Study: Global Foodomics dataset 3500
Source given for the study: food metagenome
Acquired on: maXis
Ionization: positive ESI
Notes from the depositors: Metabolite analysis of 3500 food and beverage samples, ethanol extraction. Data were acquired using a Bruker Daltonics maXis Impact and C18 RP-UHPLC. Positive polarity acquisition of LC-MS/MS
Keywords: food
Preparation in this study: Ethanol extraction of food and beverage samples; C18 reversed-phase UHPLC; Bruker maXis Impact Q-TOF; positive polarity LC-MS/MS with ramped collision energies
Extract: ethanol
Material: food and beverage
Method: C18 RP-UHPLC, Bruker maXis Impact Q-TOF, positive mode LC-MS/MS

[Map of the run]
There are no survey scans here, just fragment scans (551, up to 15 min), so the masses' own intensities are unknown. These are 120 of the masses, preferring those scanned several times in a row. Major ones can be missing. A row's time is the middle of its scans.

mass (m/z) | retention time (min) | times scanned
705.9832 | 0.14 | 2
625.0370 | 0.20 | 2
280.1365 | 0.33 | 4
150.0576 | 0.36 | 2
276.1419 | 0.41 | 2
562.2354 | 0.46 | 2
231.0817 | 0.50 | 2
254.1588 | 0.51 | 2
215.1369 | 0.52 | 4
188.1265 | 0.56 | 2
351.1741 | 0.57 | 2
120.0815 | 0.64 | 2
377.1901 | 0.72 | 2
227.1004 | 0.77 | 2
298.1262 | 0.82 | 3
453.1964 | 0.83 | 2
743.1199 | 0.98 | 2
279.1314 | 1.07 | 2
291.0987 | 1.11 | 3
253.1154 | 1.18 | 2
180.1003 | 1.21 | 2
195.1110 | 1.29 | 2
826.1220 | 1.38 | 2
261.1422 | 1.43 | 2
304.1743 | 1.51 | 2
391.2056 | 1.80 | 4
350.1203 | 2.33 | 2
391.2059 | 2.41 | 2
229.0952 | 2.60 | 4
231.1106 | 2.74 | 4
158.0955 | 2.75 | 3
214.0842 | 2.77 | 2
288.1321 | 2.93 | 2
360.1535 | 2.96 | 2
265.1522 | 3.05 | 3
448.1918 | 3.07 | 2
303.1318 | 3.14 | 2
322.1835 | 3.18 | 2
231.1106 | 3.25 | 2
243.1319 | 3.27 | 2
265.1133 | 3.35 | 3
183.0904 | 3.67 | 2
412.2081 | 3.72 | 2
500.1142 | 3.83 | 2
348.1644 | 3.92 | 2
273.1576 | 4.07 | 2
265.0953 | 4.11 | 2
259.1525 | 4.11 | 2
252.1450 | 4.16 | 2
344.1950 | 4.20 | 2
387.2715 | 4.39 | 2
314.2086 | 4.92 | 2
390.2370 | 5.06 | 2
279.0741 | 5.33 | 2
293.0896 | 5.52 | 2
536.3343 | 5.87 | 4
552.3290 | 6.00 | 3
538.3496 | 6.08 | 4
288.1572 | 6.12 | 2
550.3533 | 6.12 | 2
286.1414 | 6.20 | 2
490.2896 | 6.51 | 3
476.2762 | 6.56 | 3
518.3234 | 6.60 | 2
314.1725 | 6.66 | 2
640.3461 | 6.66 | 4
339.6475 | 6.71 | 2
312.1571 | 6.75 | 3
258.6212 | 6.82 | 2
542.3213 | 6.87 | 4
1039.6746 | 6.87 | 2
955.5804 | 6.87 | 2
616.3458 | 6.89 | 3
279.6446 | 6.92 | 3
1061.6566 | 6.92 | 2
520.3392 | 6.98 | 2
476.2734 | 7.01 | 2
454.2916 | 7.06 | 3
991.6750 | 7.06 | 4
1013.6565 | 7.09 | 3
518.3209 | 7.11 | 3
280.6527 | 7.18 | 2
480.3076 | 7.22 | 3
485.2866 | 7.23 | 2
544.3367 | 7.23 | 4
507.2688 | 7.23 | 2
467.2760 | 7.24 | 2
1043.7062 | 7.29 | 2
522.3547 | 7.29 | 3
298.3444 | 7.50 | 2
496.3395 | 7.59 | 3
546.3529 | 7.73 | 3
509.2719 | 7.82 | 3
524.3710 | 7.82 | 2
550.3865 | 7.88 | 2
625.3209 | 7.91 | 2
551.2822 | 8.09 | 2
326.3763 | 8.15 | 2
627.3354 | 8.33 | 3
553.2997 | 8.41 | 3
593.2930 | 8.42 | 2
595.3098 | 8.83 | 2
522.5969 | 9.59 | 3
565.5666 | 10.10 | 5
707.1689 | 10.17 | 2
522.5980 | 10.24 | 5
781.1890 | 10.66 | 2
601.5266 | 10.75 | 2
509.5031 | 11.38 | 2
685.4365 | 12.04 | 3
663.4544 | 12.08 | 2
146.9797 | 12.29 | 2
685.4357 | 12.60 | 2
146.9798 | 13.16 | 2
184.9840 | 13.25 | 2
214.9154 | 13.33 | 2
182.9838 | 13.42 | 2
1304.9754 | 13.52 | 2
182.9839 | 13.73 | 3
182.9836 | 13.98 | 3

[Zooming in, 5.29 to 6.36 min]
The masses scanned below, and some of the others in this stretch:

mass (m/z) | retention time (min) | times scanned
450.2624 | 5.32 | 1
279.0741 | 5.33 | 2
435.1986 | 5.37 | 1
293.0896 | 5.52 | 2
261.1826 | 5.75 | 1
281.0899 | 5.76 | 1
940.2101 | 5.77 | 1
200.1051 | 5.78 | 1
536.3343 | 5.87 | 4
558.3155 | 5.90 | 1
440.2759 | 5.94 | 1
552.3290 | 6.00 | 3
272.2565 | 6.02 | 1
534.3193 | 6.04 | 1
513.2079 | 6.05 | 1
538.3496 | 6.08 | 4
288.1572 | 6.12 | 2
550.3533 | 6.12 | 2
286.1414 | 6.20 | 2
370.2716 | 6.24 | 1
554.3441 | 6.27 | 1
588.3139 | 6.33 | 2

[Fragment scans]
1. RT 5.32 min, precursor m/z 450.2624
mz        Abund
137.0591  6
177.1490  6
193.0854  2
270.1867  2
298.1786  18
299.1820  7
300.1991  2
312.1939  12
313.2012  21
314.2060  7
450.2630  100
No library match. Formula candidates: C25H40NO4S+ 0.31; C21H41NO7P+ 0.11.

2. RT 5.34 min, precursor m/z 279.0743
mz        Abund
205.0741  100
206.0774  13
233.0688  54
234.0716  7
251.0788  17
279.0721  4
C16H11N2O3+; most likely C16H10N2O3 as [M+H]+. No structure assigned.
Ranked candidates for C16H10N2O3 [M+H]+: 1-(furan-3-yl)-9H-pyrido[3,4-b]indole-3-carboxylic acid, O=C(O)c1cc2c([nH]c3ccccc32)c(-c2ccoc2)n1 0.34 | Dehydroxymethylflazine, O=C(O)c1cc2c([nH]c3ccccc32)c(-c2ccco2)n1 0.08 | 11-oxo-5,10-dihydroindolo[3,2-b]quinoline-9-carboxylic acid, O=C(O)c1cccc2c1[nH]c1c(=O)c3ccccc3[nH]c12 0.05 | O=C(O)c1ccnc2cc(-c3cc4ccccc4o3)[nH]c12 0.04 | none of these 0.49
Fragment ions: 205.0741: C14H9N2+ (C2H2O3 lost) | 233.0688: C15H9N2O+ (CH2O2 lost) | 251.0788: C15H11N2O2+ (CO lost)

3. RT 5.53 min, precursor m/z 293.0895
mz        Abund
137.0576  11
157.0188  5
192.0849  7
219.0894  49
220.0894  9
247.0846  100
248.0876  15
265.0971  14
C17H13N2O3+; most likely C17H12N2O3 as [M+H]+. No structure assigned.
Ranked candidates for C17H12N2O3 [M+H]+: Cc1ccc(-c2nc(C(=O)O)cc3c2[nH]c2ccccc23)o1 (in silico) 0.17 | O=C(O)Cc1c2ccccc2n2c1[nH]c(=O)c1ccccc12 0.06 | none of these 0.77
Fragment ions: 219.0894: C15H11N2+ (C2H2O3 lost) | 247.0846: C16H11N2O+ (CH2O2 lost) | 265.0971: C16H13N2O2+ (CO lost)

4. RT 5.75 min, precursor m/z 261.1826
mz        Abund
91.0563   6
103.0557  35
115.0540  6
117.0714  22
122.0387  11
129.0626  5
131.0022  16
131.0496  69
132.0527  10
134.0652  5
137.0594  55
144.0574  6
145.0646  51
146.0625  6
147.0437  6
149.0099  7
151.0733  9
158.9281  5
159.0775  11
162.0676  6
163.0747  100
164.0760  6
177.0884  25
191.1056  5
[M+H-H2O]+ of C17H26O3; best candidate, uncertain: Paradol, CCCCCCCC(=O)CCc1ccc(O)c(OC)c1. Likely class: Phenols.
Ranked candidates for C17H26O3 [M+H-H2O]+: Paradol, CCCCCCCC(=O)CCc1ccc(O)c(OC)c1 0.65 | none of these 0.35
Fragment ions: 103.0557: C8H7+ (C9H18O2 lost) | 115.0540: C9H7+ (C8H18O2 lost) | 117.0714: C9H9+ (C8H16O2 lost) | 131.0496: C9H7O+ (C8H18O lost) | 137.0594: C8H9O2+ (C9H16 lost) | 145.0646: C10H9O+ (C7H16O lost) | 147.0437: C9H7O2+ (C8H18 lost) | 151.0733: C9H11O2+ (C8H14 lost) | 163.0747: C10H11O2+ (C7H14 lost) | 191.1056: C12H15O2+ (C5H10 lost)

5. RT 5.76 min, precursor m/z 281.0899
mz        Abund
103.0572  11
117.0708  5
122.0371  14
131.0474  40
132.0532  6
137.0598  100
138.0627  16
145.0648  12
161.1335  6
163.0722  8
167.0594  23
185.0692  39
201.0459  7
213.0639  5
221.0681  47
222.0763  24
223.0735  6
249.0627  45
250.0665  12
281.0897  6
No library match. Formula candidates: C16H13N2O3+ 0.63. The first would be C16H12N2O3 as [M+H]+. Assuming C16H13N2O3+: fragments: 249.0627 C15H9N2O2+, 221.0681 C14H9N2O+, 213.0639 C12H9N2O2+, 185.0692 C11H9N2O+, 167.0594 C11H7N2+, 145.0648 C10H9O+, 137.0598 C8H9O2+, 131.0474 C9H7O+, 117.0708 C9H9+. Neutral losses: CH4O to 249.0627, C2H4O2 to 221.0681.

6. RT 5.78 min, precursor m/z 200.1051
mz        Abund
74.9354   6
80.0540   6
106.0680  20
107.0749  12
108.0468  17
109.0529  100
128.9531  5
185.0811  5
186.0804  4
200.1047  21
C13H14NO+; most likely C13H13NO as [M+H]+. No structure assigned. Likely class: Benzene and substituted derivatives. This scan alone may not settle the call.

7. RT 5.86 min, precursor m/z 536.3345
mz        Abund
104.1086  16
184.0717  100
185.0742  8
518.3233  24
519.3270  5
C26H51NO8P+; most likely C26H50NO8P as [M+H]+. No structure assigned. Likely class: Glycerophospholipids.
Fragment ions: 104.1086: C5H14NO+ | 184.0717: C5H15NO4P+ | 518.3233: C26H49NO7P+ (H2O lost)

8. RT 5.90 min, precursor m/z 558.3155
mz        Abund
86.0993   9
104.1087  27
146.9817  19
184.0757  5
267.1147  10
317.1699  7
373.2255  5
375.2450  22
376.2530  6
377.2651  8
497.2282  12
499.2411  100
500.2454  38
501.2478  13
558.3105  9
Comes out with scan 7, and the two masses fit one molecule, C26H50NO8P, as [M+H]+ there and [M+Na]+ here. Lipid PC 18:1 (C26H50NO8P, [M+Na]+); chains and positions are not fixed.
Fragment ions: 104.1087: C5H14NO+ | 146.9817: C2H5NaO4P+ | 184.0757: C12H10NO+ | 499.2411: C23H41NaO8P+ (C3H9N lost) | 558.3105: C26H50NNaO8P+ precursor

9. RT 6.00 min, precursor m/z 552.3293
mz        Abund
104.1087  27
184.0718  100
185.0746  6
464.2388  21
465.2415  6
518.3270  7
C26H51NO9P+; most likely C26H50NO9P as [M+H]+. No structure assigned. Likely class: Glycerophospholipids.
Fragment ions: 184.0718: C5H15NO4P+ | 464.2388: C21H39NO8P+ (C5H12O lost)

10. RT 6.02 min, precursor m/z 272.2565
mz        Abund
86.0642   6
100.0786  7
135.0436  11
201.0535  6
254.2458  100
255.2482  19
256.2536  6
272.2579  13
C16H34NO2+; most likely C16H33NO2 as [M+H]+. No structure assigned. This scan alone may not settle the call.
Fragment ions: 254.2458: C16H32NO+ (H2O lost) | 272.2579: C16H34NO2+ precursor

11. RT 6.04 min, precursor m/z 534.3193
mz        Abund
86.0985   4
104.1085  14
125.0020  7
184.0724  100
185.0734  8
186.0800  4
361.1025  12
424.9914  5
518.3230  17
Tentatively the lipid PC 18:2 (C26H48NO8P, [M+H]+). This scan alone may not settle the call.
Fragment ions: 104.1085: C5H14NO+ | 184.0724: C5H15NO4P+

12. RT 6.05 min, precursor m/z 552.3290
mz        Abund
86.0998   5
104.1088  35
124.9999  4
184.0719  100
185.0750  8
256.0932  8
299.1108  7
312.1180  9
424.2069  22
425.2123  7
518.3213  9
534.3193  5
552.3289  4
Tentatively the lipid LPC 18:2;O2 (C26H50NO9P, [M+H]+).
Fragment ions: 124.9999: C2H6O4P+ | 184.0719: C5H15NO4P+ | 256.0932: C8H19NO6P+ | 312.1180: C11H23NO7P+ | 424.2069: C18H35NO8P+ (C8H16O lost) | 534.3193: C26H49NO8P+ (H2O lost) | 552.3289: C26H51NO9P+ precursor

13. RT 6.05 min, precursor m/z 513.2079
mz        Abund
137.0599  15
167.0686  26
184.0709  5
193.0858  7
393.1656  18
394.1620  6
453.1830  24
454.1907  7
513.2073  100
[M+Na]+ of C26H34O9; best candidate, uncertain: COc1cc(CCC(CC(CCc2cc(OC)c(O)c(OC)c2)OC(C)=O)OC(C)=O)ccc1O. Likely class: Diarylheptanoids.
Ranked candidates for C26H34O9 [M+Na]+: COc1cc(CCC(CC(CCc2cc(OC)c(O)c(OC)c2)OC(C)=O)OC(C)=O)ccc1O 0.63 | none of these 0.37
Fragment ions: 137.0599: C8H9O2+ | 193.0858: C11H13O3+ | 453.1830: C24H30NaO7+ (C2H4O2 lost) | 513.2073: C26H34NaO9+ precursor

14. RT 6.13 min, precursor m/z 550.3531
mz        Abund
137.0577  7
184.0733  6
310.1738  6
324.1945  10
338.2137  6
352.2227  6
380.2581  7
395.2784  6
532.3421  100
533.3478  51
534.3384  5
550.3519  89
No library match. Formula candidates: C34H48NO5+ 0.67; C31H52NO5S+ 0.14. Assuming C34H48NO5+: assigned ions: 532.3421 C34H46NO4+, 395.2784 C23H39O5+, 380.2581 C25H34NO2+, 338.2137 C22H28NO2+, 324.1945 C21H26NO2+, 137.0577 C8H9O2+. Neutral losses: H2O to 532.3421.

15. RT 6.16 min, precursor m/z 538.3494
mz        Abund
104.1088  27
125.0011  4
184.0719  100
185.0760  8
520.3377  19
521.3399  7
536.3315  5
C26H53NO8P+; most likely C26H52NO8P as [M+H]+. No structure assigned. Likely class: Glycerophospholipids.
Fragment ions: 125.0011: C2H6O4P+ | 184.0719: C5H15NO4P+ | 520.3377: C26H51NO7P+ (H2O lost)

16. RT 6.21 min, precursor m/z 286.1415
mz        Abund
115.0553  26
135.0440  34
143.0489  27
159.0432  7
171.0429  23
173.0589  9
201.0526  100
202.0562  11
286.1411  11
Putatively Piperine (C17H19NO3, [M+H]+): O=C(C=CC=Cc1ccc2c(c1)OCO2)N1CCCCC1 Isomers are not excluded. (Alkaloids and derivatives).
Fragment ions: 115.0553: C9H7+ (C8H13NO3 lost) | 135.0440: C8H7O2+ (C9H13NO lost) | 143.0489: C10H7O+ (C7H13NO2 lost) | 159.0432: C10H7O2+ (C7H13NO lost) | 171.0429: C11H7O2+ (C6H13NO lost) | 173.0589: C11H9O2+ (piece *C=CC=Cc1ccc2c(c1)OCO2) | 201.0526: C12H9O3+ (piece *C(=O)C=CC=Cc1ccc2c(c1)OCO2) | 286.1411: C17H20NO3+ precursor

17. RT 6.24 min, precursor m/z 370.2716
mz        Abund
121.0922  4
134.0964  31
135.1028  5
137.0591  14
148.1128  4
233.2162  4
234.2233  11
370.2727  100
Ion formula probably C24H36NO2+.
Fragment ions: 134.0964: C9H12N+ | 137.0591: C8H9O2+ | 148.1128: C10H14N+ | 234.2233: C16H28N+ (C8H8O2 lost) | 370.2727: C24H36NO2+ precursor

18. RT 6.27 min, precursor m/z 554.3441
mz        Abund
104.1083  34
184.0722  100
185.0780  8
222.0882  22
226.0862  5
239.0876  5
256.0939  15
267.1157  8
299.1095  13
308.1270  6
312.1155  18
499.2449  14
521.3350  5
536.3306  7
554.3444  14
C26H53NO9P+; most likely C26H52NO9P as [M+H]+. No structure assigned. Likely class: Glycerophospholipids.
Ranked candidates for C26H52NO9P [M+H]+: CC(=O)OC(COCCCCCCCCCCCCCCCC(=O)O)COP(=O)([O-])OCC[N+](C)(C)C 0.24 | CCCCCCCCC1OC1CCCCCCCC(=O)OCC(COP(=O)([O-])OCC[N+](C)(C)C)OO (in silico) 0.05 | none of these 0.71
Fragment ions: 104.1083: C5H14NO+ | 184.0722: C5H15NO4P+ | 226.0862: C14H12NO2+ | 308.1270: C12H23NO6P+ | 536.3306: C26H51NO8P+ (H2O lost) | 554.3444: C26H53NO9P+ precursor

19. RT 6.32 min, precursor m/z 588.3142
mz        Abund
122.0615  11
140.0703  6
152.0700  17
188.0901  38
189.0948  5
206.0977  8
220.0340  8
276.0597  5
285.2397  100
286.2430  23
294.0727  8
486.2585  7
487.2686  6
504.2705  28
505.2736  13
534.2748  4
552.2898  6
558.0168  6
C25H51NO12P+; most likely C25H50NO12P as [M+H]+. No structure assigned. Likely class: Glycerophospholipids.
Fragment ions: 122.0615: C7H8NO+ | 140.0703: C7H10NO2+ | 152.0700: C8H10NO2+ | 188.0901: C8H14NO4+ | 206.0977: C15H12N+ | 285.2397: C17H33O3+ | 504.2705: C24H43NO8P+ | 552.2898: C25H47NO10P+ (2 H2O lost)

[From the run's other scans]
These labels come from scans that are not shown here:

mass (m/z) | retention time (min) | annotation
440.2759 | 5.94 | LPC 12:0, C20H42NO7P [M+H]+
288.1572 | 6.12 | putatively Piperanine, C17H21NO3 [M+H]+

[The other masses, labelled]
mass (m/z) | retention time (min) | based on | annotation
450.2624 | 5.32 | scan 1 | not assigned
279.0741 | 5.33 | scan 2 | probably C16H10N2O3 [M+H]+
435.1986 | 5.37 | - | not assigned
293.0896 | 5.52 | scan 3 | probably C17H12N2O3 [M+H]+
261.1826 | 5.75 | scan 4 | tentatively Paradol, C17H26O3 [M+H-H2O]+
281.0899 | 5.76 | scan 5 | not assigned
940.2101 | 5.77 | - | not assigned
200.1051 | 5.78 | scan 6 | probably C13H13NO [M+H]+
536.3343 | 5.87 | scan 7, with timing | probably [M+H]+ of the molecule that gives 558.3155 (PC 18:1)
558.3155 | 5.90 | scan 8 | PC 18:1, C26H50NO8P [M+Na]+
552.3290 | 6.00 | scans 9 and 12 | tentatively LPC 18:2;O2, C26H50NO9P [M+H]+
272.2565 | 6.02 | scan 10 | probably C16H33NO2 [M+H]+
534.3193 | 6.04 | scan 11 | tentatively PC 18:2, C26H48NO8P [M+H]+
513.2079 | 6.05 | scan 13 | tentatively COc1cc(CCC(CC(CCc2cc(OC)c(O)c(OC)c2)OC(C)=O)OC(C)=O)ccc1O, C26H34O9 [M+Na]+
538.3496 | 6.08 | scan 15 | probably C26H52NO8P [M+H]+
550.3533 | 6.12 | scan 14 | not assigned
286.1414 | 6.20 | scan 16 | putatively Piperine, C17H19NO3 [M+H]+
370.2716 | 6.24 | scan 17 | tentatively C24H36NO2+
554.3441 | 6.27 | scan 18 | probably C26H52NO9P [M+H]+
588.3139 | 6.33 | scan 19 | probably C25H50NO12P [M+H]+

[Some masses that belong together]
- At 5.90 min, 2 masses probably come from one molecule, PC 18:1 (C26H50NO8P): 558.3155 [M+Na]+ and 536.3343 [M+H]+.